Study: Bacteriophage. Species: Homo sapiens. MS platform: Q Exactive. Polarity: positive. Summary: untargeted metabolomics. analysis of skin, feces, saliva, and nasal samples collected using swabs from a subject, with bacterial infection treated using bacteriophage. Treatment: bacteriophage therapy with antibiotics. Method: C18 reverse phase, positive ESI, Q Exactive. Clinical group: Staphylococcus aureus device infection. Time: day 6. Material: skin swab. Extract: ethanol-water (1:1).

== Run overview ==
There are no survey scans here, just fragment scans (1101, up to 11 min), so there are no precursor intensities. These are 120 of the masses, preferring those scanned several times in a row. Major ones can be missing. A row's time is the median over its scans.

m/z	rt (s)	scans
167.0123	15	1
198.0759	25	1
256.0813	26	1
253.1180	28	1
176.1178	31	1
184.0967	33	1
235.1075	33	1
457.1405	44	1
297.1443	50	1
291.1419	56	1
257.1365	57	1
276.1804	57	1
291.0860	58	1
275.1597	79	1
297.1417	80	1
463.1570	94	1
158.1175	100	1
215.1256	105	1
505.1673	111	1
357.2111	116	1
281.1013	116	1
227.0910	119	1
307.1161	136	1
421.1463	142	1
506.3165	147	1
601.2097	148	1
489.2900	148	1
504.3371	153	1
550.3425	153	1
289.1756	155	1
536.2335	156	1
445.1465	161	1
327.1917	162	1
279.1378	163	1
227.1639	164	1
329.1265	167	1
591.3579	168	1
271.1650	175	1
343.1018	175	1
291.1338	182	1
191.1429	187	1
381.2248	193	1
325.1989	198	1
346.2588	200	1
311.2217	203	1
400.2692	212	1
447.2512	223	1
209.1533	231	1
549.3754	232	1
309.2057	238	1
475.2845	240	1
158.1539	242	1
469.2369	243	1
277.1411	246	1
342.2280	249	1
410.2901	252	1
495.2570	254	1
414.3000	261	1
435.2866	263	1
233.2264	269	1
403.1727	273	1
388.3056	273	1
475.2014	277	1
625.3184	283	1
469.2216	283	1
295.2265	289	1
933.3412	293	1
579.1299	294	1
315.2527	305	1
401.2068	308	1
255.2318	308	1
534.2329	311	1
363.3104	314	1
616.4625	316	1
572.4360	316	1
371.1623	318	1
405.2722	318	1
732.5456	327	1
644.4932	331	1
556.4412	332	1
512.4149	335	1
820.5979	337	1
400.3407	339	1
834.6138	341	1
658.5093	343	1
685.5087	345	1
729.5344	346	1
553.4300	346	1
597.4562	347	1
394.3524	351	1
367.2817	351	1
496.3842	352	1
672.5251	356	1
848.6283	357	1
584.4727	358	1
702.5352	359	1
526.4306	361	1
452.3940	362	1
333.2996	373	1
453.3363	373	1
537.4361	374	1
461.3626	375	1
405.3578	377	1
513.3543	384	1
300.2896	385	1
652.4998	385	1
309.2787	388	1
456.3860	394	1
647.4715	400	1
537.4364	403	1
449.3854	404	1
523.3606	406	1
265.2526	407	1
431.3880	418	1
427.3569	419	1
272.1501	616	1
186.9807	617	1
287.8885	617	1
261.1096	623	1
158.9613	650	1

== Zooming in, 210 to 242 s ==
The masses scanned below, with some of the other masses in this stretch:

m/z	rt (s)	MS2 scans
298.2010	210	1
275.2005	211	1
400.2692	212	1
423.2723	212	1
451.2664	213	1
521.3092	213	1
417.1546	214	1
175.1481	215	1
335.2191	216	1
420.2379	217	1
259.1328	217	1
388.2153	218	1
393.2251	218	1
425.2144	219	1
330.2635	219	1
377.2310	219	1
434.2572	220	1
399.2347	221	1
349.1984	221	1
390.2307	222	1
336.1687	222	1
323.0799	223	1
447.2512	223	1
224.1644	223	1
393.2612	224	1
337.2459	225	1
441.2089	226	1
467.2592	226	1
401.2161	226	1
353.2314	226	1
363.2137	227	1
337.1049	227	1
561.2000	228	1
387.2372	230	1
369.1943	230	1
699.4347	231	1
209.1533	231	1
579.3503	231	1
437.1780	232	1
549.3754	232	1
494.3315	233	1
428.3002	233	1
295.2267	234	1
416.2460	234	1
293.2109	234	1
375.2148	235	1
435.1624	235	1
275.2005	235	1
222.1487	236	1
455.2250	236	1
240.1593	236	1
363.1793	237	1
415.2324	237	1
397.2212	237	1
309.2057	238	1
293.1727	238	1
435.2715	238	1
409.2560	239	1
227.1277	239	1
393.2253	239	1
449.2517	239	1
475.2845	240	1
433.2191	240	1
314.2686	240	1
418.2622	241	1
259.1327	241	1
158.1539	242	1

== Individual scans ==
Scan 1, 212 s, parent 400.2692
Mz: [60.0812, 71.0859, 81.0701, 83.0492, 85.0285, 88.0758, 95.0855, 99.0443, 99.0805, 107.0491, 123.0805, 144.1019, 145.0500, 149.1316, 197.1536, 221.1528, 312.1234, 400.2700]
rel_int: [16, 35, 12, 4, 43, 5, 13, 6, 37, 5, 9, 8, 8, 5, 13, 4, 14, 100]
Lipid: CAR 14:2;O2 (C21H37NO6, [M+H]+).
Fragment ions: 60.0812 = C3H10N+; 71.0859 = C5H11+; 81.0701 = C6H9+; 83.0492 = C5H7O+; 85.0285 = C4H5O2+; 88.0758 = C4H10NO+; 95.0855 = C7H11+; 99.0443 = C5H7O2+; 99.0805 = C6H11O+; 107.0491 = C7H7O+; 123.0805 = C8H11O+; 144.1019 = C7H14NO2+; 145.0500 = C6H9O4+; 149.1316 = C11H17+; 197.1536 = C12H21O2+; 221.1528 = C14H21O2+; 400.2700 = C21H38NO6+ precursor

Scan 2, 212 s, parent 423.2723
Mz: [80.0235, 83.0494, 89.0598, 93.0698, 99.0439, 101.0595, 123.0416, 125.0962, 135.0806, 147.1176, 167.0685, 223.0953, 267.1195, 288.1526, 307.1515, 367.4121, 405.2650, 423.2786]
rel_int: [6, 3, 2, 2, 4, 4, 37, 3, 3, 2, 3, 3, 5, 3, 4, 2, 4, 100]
By mass alone: 135.0806 C9H11O+, 125.0962 C8H13O+, 101.0595 C5H9O2+, 99.0439 C5H7O2+, 93.0698 C7H9+, 89.0598 C4H9O2+, 83.0494 C5H7O+.

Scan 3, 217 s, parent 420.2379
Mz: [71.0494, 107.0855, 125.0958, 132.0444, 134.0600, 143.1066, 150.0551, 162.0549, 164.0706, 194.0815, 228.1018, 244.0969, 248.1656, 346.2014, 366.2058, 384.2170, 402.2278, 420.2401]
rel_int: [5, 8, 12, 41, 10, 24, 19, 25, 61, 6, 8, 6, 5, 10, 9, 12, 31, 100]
Ion formula probably C23H34NO6+.
Fragment ions: 71.0494 = C4H7O+; 107.0855 = C8H11+; 125.0958 = C8H13O+; 132.0444 = C8H6NO+; 134.0600 = C8H8NO+; 143.1066 = C8H15O2+; 150.0551 = C8H8NO2+; 162.0549 = C9H8NO2+; 164.0706 = C9H10NO2+; 194.0815 = C10H12NO3+; 228.1018 = C14H14NO2+; 244.0969 = C14H14NO3+; 346.2014 = C20H28NO4+ (loss of C3H6O2); 366.2058 = C23H28NO3+ (loss of 3 H2O); 384.2170 = C23H30NO4+ (loss of 2 H2O); 402.2278 = C23H32NO5+ (loss of H2O); 420.2401 = C23H34NO6+ precursor

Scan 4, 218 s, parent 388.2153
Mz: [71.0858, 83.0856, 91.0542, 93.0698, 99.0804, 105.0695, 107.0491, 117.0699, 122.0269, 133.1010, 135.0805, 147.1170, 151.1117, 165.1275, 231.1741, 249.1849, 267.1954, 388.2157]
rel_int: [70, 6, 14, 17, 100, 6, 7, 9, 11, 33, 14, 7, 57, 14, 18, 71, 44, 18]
C19H34NO5S+; most likely C19H33NO5S as [M+H]+. No structure assigned.
Fragment ions: 71.0858 = C5H11+; 83.0856 = C6H11+; 91.0542 = C7H7+; 93.0698 = C7H9+; 99.0804 = C6H11O+; 105.0695 = C8H9+; 107.0491 = C7H7O+; 117.0699 = C9H9+; 122.0269 = C3H8NO2S+; 133.1010 = C10H13+; 135.0805 = C9H11O+; 147.1170 = C11H15+; 151.1117 = C10H15O+; 165.1275 = C11H17O+; 231.1741 = C16H23O+; 249.1849 = C16H25O2+; 267.1954 = C16H27O3+; 388.2157 = C19H34NO5S+ precursor

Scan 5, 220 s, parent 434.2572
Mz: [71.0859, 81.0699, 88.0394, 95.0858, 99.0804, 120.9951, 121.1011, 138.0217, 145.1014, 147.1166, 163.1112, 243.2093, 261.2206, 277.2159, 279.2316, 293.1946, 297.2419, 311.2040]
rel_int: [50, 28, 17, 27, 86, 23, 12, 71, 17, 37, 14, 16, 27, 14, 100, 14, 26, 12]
Tentative formulas, best first: C21H40NO6S+ 0.80. The first would be C21H39NO6S as [M+H]+. Under C21H40NO6S+: assigned product ions: 311.2040 C18H31O2S+, 297.2419 C18H33O3+, 279.2316 C18H31O2+, 277.2159 C18H29O2+, 261.2206 C18H29O+, 163.1112 C11H15O+, 147.1166 C11H15+, 145.1014 C11H13+, 138.0217 C3H8NO3S+, 121.1011 C9H13+, 120.9951 C3H5O3S+, 99.0804 C6H11O+, 95.0858 C7H11+, 88.0394 C3H6NO2+, 81.0699 C6H9+, 71.0859 C5H11+.

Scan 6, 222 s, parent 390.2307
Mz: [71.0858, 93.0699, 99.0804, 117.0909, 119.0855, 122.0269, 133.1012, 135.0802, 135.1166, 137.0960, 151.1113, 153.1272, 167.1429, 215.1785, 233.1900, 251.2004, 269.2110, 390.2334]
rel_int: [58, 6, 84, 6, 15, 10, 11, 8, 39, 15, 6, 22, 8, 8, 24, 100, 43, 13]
The ion is C19H36NO5S+.
Fragment ions: 71.0858 = C5H11+; 93.0699 = C7H9+; 99.0804 = C6H11O+; 117.0909 = C6H13O2+; 119.0855 = C9H11+; 122.0269 = C3H8NO2S+; 133.1012 = C10H13+; 135.0802 = C9H11O+; 135.1166 = C10H15+; 137.0960 = C9H13O+; 151.1113 = C10H15O+; 153.1272 = C10H17O+; 167.1429 = C11H19O+; 215.1785 = C16H23+; 233.1900 = C16H25O+; 251.2004 = C16H27O2+; 269.2110 = C16H29O3+; 390.2334 = C19H36NO5S+ precursor

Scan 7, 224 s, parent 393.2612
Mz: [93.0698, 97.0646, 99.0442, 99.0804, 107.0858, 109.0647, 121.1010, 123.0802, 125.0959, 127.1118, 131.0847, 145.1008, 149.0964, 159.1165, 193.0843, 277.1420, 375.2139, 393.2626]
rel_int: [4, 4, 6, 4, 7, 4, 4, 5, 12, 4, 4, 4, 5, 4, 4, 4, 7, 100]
By mass alone: 159.1165 C12H15+, 149.0964 C10H13O+, 145.1008 C11H13+, 127.1118 C8H15O+, 125.0959 C8H13O+, 123.0802 C8H11O+, 121.1010 C9H13+, 109.0647 C7H9O+, 107.0858 C8H11+, 99.0804 C6H11O+, 99.0442 C5H7O2+, 97.0646 C6H9O+, 93.0698 C7H9+.

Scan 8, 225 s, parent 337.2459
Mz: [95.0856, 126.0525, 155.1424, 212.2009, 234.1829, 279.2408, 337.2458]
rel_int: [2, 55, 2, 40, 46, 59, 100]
[M+Na]+ of C17H34N2O3, probably 2-[3-(decanoylamino)propyl-dimethylazaniumyl]acetate, CCCCCCCCCC(=O)NCCC[N+](C)(C)CC(=O)[O-].
Fragment ions: 126.0525 = C4H9NNaO2+; 212.2009 = C13H26NO+; 234.1829 = C13H25NNaO+; 279.2408 = C15H32N2NaO+ (loss of C2H2O2); 337.2458 = C17H34N2NaO3+ precursor
Structure candidates for C17H34N2O3 [M+Na]+, most likely first: 0.72 2-[3-(decanoylamino)propyl-dimethylazaniumyl]acetate, CCCCCCCCCC(=O)NCCC[N+](C)(C)CC(=O)[O-]; 0.28 other

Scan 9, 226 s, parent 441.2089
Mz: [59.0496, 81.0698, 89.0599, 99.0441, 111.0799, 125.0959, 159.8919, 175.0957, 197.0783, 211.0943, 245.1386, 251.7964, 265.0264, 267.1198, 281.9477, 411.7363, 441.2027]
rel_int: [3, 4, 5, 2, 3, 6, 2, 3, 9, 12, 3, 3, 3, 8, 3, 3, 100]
Tentative formulas, best first: C20H34NaO9+ 0.51. The first would be C20H34O9 as [M+Na]+. Under C20H34NaO9+: assigned product ions: 267.1198 C12H20NaO5+, 245.1386 C12H21O5+, 211.0943 C9H16NaO4+, 197.0783 C8H14NaO4+, 175.0957 C8H15O4+, 125.0959 C8H13O+, 111.0799 C7H11O+, 99.0441 C5H7O2+, 89.0599 C4H9O2+, 81.0698 C6H9+, 59.0496 C3H7O+.

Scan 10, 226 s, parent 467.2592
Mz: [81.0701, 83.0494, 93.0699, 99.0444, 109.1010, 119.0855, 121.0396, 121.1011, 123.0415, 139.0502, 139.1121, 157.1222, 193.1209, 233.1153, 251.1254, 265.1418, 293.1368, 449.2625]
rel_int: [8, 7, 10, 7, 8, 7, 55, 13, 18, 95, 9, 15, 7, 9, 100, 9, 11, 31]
Ion formula probably C23H40NaO8+.

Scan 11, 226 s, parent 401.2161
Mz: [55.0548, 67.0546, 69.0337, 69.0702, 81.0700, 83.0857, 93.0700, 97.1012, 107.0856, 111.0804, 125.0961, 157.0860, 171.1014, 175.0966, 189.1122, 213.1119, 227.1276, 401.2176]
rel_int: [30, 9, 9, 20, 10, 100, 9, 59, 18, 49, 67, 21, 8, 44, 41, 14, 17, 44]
Ion formula probably C20H33O8+.
Fragment ions: 55.0548 = C4H7+; 67.0546 = C5H7+; 69.0337 = C4H5O+; 69.0702 = C5H9+; 81.0700 = C6H9+; 83.0857 = C6H11+; 93.0700 = C7H9+; 97.1012 = C7H13+; 107.0856 = C8H11+; 111.0804 = C7H11O+; 125.0961 = C8H13O+; 157.0860 = C8H13O3+; 171.1014 = C9H15O3+; 175.0966 = C8H15O4+; 189.1122 = C9H17O4+; 213.1119 = C11H17O4+; 227.1276 = C12H19O4+; 401.2176 = C20H33O8+ precursor

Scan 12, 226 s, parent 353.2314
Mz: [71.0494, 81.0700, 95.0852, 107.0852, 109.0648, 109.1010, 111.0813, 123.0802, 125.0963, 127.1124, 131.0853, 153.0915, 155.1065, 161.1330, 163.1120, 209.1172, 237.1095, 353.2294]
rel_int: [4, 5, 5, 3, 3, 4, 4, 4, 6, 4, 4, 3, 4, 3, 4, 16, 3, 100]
By mass alone: 163.1120 C11H15O+, 155.1065 C9H15O2+, 153.0915 C9H13O2+, 131.0853 C10H11+, 125.0963 C8H13O+, 123.0802 C8H11O+, 109.1010 C8H13+, 109.0648 C7H9O+, 107.0852 C8H11+, 95.0852 C7H11+, 81.0700 C6H9+, 71.0494 C4H7O+. Tentative formulas, best first: C20H33O5+ 0.37.

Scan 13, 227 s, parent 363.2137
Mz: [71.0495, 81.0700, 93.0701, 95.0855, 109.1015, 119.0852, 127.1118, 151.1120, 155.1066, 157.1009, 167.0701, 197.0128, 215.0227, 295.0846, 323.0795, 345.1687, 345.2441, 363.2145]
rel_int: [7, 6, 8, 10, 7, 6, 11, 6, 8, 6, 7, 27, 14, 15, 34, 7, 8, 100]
Ion formula probably C19H32NaO5+. This ion alone may not settle the call.

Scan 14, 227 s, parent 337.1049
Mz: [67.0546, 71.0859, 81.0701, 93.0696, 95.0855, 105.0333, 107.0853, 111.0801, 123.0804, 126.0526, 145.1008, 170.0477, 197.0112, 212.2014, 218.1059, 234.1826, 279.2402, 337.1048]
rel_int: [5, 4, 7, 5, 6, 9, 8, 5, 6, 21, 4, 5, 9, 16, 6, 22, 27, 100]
Ion formula probably C18H18NaO5+. This scan alone may not settle the call.

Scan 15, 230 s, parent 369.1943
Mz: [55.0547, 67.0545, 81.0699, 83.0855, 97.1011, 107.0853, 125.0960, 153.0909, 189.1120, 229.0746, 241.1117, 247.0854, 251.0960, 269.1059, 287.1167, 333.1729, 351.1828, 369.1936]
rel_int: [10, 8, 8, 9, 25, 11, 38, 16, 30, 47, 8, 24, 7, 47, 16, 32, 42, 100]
Losses from the precursor: H2O to 351.1828, 2 H2O to 333.1729. By mass alone: 125.0960 C8H13O+, 107.0853 C8H11+, 97.1011 C7H13+, 83.0855 C6H11+, 81.0699 C6H9+, 67.0545 C5H7+, 55.0547 C4H7+. Tentative formulas, best first: C16H33O7S+ 0.16.

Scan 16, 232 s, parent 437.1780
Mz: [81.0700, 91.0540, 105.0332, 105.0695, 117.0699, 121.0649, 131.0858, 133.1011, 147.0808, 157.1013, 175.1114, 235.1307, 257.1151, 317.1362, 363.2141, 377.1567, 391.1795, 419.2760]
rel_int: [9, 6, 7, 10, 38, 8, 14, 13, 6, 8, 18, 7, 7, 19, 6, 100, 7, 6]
Losses from the precursor: C2H4O2 to 377.1567. Tentative formulas, best first: C15H34O12P+ 0.56; C20H30NaO9+ 0.36. The first would be C15H33O12P as [M+H]+. Under C15H34O12P+: peaks explained: 377.1567 C13H30O10P+, 317.1362 C11H26O8P+, 257.1151 C9H22O6P+, 175.1114 C12H15O+, 157.1013 C12H13+, 147.0808 C10H11O+, 133.1011 C10H13+, 131.0858 C10H11+, 121.0649 C8H9O+, 117.0699 C9H9+, 105.0695 C8H9+, 105.0332 C7H5O+, 91.0540 C7H7+, 81.0700 C6H9+.

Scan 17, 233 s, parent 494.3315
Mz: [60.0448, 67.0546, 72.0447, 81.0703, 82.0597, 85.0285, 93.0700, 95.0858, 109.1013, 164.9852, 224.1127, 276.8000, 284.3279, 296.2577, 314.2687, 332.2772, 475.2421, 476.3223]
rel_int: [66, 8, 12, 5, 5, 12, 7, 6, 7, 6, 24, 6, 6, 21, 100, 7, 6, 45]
C24H48NO9+; most likely C24H47NO9 as [M+H]+. No structure assigned.
Fragment ions: 60.0448 = C2H6NO+; 67.0546 = C5H7+; 72.0447 = C3H6NO+; 81.0703 = C6H9+; 85.0285 = C4H5O2+; 93.0700 = C7H9+; 95.0858 = C7H11+; 109.1013 = C8H13+; 224.1127 = C8H18NO6+; 296.2577 = C18H34NO2+; 314.2687 = C18H36NO3+; 476.3223 = C24H46NO8+ (loss of H2O)

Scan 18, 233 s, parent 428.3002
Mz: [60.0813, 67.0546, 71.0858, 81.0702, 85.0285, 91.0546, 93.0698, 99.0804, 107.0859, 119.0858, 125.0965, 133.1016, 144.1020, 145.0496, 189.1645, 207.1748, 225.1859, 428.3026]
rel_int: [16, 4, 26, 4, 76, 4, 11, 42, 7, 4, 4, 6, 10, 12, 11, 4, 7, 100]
acylcarnitine; CAR 16:2;O2; C23H41NO6; [M+H]+. Only the carbons, unsaturation and extra oxygens of the chain are known.
Fragment ions: 60.0813 = C3H10N+; 67.0546 = C5H7+; 71.0858 = C5H11+; 81.0702 = C6H9+; 85.0285 = C4H5O2+; 91.0546 = C7H7+; 93.0698 = C7H9+; 99.0804 = C6H11O+; 107.0859 = C8H11+; 119.0858 = C9H11+; 125.0965 = C8H13O+; 133.1016 = C10H13+; 144.1020 = C7H14NO2+; 145.0496 = C6H9O4+; 189.1645 = C14H21+; 207.1748 = C14H23O+; 428.3026 = C23H42NO6+ precursor

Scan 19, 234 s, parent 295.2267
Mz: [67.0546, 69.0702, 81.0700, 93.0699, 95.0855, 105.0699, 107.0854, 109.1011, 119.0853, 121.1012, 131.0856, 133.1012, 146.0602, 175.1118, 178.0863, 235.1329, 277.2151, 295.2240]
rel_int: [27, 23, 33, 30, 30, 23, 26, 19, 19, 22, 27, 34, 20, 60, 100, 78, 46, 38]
The ion is C18H31O3+.
Fragment ions: 67.0546 = C5H7+; 69.0702 = C5H9+; 81.0700 = C6H9+; 93.0699 = C7H9+; 95.0855 = C7H11+; 105.0699 = C8H9+; 107.0854 = C8H11+; 109.1011 = C8H13+; 119.0853 = C9H11+; 121.1012 = C9H13+; 131.0856 = C10H11+; 133.1012 = C10H13+; 295.2240 = C18H31O3+ precursor

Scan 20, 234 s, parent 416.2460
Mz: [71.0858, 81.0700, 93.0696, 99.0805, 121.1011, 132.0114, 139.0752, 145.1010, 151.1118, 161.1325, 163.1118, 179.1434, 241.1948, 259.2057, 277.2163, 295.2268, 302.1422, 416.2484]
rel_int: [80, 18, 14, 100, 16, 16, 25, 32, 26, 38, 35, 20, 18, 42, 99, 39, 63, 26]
C21H38NO5S+; most likely C21H37NO5S as [M+H]+. No structure assigned.
Fragment ions: 71.0858 = C5H11+; 81.0700 = C6H9+; 93.0696 = C7H9+; 99.0805 = C6H11O+; 121.1011 = C9H13+; 132.0114 = C4H6NO2S+; 139.0752 = C8H11O2+; 145.1010 = C11H13+; 151.1118 = C10H15O+; 161.1325 = C12H17+; 163.1118 = C11H15O+; 179.1434 = C12H19O+; 241.1948 = C18H25+; 259.2057 = C18H27O+; 277.2163 = C18H29O2+; 295.2268 = C18H31O3+; 302.1422 = C14H24NO4S+; 416.2484 = C21H38NO5S+ precursor
Structure candidates for C21H37NO5S [M+H]+, most likely first: 0.07 CCCCCC(=O)CC(C=CCCCCCCCC(=O)O)SCC(N)C(=O)O (in silico); 0.03 CCCCCC(O)C(C=C=CCCCCCCCC(=O)O)SCC(N)C(=O)O (in silico); 0.90 other

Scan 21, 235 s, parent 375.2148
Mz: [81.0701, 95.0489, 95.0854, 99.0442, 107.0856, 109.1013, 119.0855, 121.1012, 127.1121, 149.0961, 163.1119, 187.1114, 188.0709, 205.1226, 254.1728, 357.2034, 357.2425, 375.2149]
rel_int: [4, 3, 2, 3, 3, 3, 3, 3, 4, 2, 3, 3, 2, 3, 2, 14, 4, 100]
C20H32NaO5+; most likely C20H32O5 as [M+Na]+. No structure assigned. This scan alone may not settle the call.
Fragment ions: 81.0701 = C6H9+; 95.0489 = C6H7O+; 95.0854 = C7H11+; 99.0442 = C5H7O2+; 107.0856 = C8H11+; 109.1013 = C8H13+; 119.0855 = C9H11+; 121.1012 = C9H13+; 127.1121 = C8H15O+; 149.0961 = C10H13O+; 163.1119 = C11H15O+; 187.1114 = C13H15O+; 205.1226 = C13H17O2+; 357.2034 = C20H30NaO4+ (loss of H2O); 375.2149 = C20H32NaO5+ precursor
Structure candidates for C20H32O5 [M+Na]+, most likely first: 0.19 Neorustmicin D, CCC1OC(=O)C(C)C(O)C(=O)CC(C)=CC(C)C(O)C(C)=CC1C; 0.15 Thromboxane A2, CCCCCC(O)C=CC1OC2CC(O2)C1CC=CCCCC(=O)O; 0.04 Neorustmicin C, CCC1OC(=O)C(C)C(O)C(C)=CC(=O)CC(C)C(O)C(C)=CC1C; 0.62 other

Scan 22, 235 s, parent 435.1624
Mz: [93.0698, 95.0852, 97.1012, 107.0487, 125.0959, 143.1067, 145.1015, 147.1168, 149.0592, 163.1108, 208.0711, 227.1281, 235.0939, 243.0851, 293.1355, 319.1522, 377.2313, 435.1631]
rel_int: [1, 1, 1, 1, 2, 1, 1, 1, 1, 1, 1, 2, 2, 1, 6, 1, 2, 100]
Ion formula probably C20H28NaO9+.
Fragment ions: 93.0698 = C7H9+; 95.0852 = C7H11+; 97.1012 = C7H13+; 107.0487 = C7H7O+; 125.0959 = C8H13O+; 143.1067 = C8H15O2+; 145.1015 = C11H13+; 147.1168 = C11H15+; 149.0592 = C9H9O2+; 163.1108 = C11H15O+; 227.1281 = C12H19O4+; 235.0939 = C11H16NaO4+; 293.1355 = C14H22NaO5+; 319.1522 = C16H24NaO5+; 435.1631 = C20H28NaO9+ precursor

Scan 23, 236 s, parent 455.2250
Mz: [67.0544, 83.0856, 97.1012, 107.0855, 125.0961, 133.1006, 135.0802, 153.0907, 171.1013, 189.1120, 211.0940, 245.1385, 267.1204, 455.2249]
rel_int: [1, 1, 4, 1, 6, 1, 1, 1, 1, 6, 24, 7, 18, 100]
Ion formula probably C21H36NaO9+.
Fragment ions: 83.0856 = C6H11+; 97.1012 = C7H13+; 107.0855 = C8H11+; 125.0961 = C8H13O+; 135.0802 = C9H11O+; 153.0907 = C9H13O2+; 171.1013 = C9H15O3+; 189.1120 = C9H17O4+; 211.0940 = C9H16NaO4+; 245.1385 = C12H21O5+; 267.1204 = C12H20NaO5+; 455.2249 = C21H36NaO9+ precursor

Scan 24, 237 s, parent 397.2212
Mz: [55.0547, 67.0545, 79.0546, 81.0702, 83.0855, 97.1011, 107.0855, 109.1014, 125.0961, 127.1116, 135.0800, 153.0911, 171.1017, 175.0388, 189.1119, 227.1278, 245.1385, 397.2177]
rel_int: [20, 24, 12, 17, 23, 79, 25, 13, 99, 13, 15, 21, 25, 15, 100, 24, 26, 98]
Tentative formulas, best first: C21H33O7+ 0.79. Under C21H33O7+: peaks explained: 245.1385 C12H21O5+, 227.1278 C12H19O4+, 189.1119 C9H17O4+, 175.0388 C10H7O3+, 171.1017 C9H15O3+, 153.0911 C9H13O2+, 135.0800 C9H11O+, 127.1116 C8H15O+, 125.0961 C8H13O+, 109.1014 C8H13+, 107.0855 C8H11+, 97.1011 C7H13+, 83.0855 C6H11+, 81.0702 C6H9+, 79.0546 C6H7+, 67.0545 C5H7+, 55.0547 C4H7+.

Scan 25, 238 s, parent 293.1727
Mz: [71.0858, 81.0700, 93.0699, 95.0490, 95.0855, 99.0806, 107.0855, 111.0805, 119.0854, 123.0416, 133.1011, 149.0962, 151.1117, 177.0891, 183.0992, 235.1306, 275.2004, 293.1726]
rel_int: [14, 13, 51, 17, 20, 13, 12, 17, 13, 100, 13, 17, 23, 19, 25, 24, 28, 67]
Ion formula probably C15H26NaO4+. This scan alone may not settle the call.
Fragment ions: 71.0858 = C5H11+; 81.0700 = C6H9+; 93.0699 = C7H9+; 95.0490 = C6H7O+; 95.0855 = C7H11+; 99.0806 = C6H11O+; 107.0855 = C8H11+; 111.0805 = C7H11O+; 119.0854 = C9H11+; 123.0416 = C5H8NaO2+; 133.1011 = C10H13+; 149.0962 = C10H13O+; 151.1117 = C10H15O+; 177.0891 = C9H14NaO2+; 183.0992 = C8H16NaO3+; 235.1306 = C12H20NaO3+ (loss of C3H6O); 293.1726 = C15H26NaO4+ precursor

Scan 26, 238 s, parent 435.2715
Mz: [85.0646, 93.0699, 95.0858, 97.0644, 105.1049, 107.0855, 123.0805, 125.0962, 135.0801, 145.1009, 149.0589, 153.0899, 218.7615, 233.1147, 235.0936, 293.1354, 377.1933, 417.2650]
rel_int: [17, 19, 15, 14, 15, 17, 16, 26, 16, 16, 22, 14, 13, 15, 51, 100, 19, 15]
By mass alone: 145.1009 C11H13+, 135.0801 C9H11O+, 125.0962 C8H13O+, 123.0805 C8H11O+, 107.0855 C8H11+, 97.0644 C6H9O+, 95.0858 C7H11+, 93.0699 C7H9+, 85.0646 C5H9O+. Tentative formulas, best first: C23H40NaO6+ 0.17.

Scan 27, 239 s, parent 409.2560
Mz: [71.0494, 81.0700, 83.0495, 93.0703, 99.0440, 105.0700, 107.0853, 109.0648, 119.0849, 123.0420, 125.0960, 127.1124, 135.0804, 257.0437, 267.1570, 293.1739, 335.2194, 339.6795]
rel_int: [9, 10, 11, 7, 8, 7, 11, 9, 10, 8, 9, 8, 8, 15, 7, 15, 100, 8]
By mass alone: 135.0804 C9H11O+, 125.0960 C8H13O+, 109.0648 C7H9O+, 107.0853 C8H11+, 105.0700 C8H9+, 99.0440 C5H7O2+, 93.0703 C7H9+, 83.0495 C5H7O+, 81.0700 C6H9+, 71.0494 C4H7O+.

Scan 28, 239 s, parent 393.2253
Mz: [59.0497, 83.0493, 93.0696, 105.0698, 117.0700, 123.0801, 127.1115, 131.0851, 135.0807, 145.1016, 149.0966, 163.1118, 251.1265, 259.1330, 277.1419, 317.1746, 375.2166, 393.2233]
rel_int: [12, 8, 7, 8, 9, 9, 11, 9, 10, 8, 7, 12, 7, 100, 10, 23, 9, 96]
By mass alone: 163.1118 C11H15O+, 149.0966 C10H13O+, 145.1016 C11H13+, 135.0807 C9H11O+, 131.0851 C10H11+, 127.1115 C8H15O+, 123.0801 C8H11O+, 117.0700 C9H9+, 105.0698 C8H9+, 93.0696 C7H9+, 83.0493 C5H7O+, 59.0497 C3H7O+.

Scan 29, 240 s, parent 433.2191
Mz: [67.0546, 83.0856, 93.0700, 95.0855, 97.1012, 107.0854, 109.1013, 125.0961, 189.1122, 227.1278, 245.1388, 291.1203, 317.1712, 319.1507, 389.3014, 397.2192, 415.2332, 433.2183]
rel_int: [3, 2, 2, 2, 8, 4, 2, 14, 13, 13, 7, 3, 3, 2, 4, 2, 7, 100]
C22H34NaO7+; most likely C22H34O7 as [M+Na]+. No structure assigned. This scan alone may not settle the call.
Fragment ions: 67.0546 = C5H7+; 83.0856 = C6H11+; 93.0700 = C7H9+; 95.0855 = C7H11+; 97.1012 = C7H13+; 107.0854 = C8H11+; 109.1013 = C8H13+; 125.0961 = C8H13O+; 189.1122 = C9H17O4+; 227.1278 = C12H19O4+; 245.1388 = C12H21O5+; 291.1203 = C14H20NaO5+; 317.1712 = C17H26NaO4+; 319.1507 = C16H24NaO5+; 433.2183 = C22H34NaO7+ precursor
Structure candidates for C22H34O7 [M+Na]+, most likely first: 0.06 COC1C(OC(=O)C=CC(O)C(C)O)CCC2(CO2)C1C1(C)OC1CC=C(C)C; 0.05 nigakihemiacetal A, COC1=CC(C)C2CC3OC(O)CC4C(C)(O)C(OC)C(O)C(C2(C)C1=O)C34C; 0.03 COC1CC(C)C2C(O)C3OC(=O)CC4C(C)C(OC)C(O)C(C2(C)C1=O)C43C; 0.86 other

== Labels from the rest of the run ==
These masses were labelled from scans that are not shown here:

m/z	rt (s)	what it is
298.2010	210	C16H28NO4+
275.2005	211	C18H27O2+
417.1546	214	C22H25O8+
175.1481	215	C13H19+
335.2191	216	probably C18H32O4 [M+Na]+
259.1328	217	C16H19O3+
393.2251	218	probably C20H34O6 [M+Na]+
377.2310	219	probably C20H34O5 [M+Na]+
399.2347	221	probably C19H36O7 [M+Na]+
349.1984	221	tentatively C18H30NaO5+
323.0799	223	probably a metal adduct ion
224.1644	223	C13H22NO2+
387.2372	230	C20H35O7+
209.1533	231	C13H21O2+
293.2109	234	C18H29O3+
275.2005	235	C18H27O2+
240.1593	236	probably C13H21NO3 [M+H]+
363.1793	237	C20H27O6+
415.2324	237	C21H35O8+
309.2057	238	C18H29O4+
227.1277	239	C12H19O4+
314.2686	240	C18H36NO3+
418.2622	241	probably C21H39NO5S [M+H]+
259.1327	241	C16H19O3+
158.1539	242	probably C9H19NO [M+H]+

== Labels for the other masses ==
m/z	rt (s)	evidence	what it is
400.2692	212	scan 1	CAR 14:2;O2, C21H37NO6 [M+H]+
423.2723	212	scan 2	unknown
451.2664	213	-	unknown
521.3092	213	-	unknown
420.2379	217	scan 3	tentatively C23H34NO6+
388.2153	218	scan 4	probably C19H33NO5S [M+H]+
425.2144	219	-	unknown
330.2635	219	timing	probably [M+NH4]+ of the molecule that gives 335.2191 (C18H32O4)
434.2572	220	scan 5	unknown
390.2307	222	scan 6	C19H36NO5S+
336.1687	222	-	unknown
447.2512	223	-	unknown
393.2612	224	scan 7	unknown
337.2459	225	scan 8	likely 2-[3-(decanoylamino)propyl-dimethylazaniumyl]acetate, C17H34N2O3 [M+Na]+, usually a lab contaminant
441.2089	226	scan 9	unknown
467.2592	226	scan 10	tentatively C23H40NaO8+
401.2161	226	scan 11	tentatively C20H33O8+
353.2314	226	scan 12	unknown
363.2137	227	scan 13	tentatively C19H32NaO5+
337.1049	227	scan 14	tentatively C18H18NaO5+
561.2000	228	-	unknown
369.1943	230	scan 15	unknown
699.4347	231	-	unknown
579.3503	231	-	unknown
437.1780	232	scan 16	unknown
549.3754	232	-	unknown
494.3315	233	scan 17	probably C24H47NO9 [M+H]+
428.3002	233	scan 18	CAR 16:2;O2, C23H41NO6 [M+H]+
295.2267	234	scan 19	C18H31O3+
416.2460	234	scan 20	probably C21H37NO5S [M+H]+
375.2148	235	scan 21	probably C20H32O5 [M+Na]+
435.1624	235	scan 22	tentatively C20H28NaO9+
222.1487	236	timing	probably [M+H-H2O]+ of the molecule that gives 240.1593 (C13H21NO3)
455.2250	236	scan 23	tentatively C21H36NaO9+
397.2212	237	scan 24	unknown
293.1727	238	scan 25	tentatively C15H26NaO4+
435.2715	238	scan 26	unknown
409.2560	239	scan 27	unknown
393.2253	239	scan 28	unknown
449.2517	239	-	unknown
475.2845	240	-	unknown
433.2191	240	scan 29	probably C22H34O7 [M+Na]+

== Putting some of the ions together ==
- At 216 s, 2 masses probably come from one molecule, C18H32O4: 335.2191 [M+Na]+ and 330.2635 [M+NH4]+.
- At 236 s, 2 masses probably come from one molecule, C13H21NO3: 240.1593 [M+H]+ and 222.1487 [M+H-H2O]+.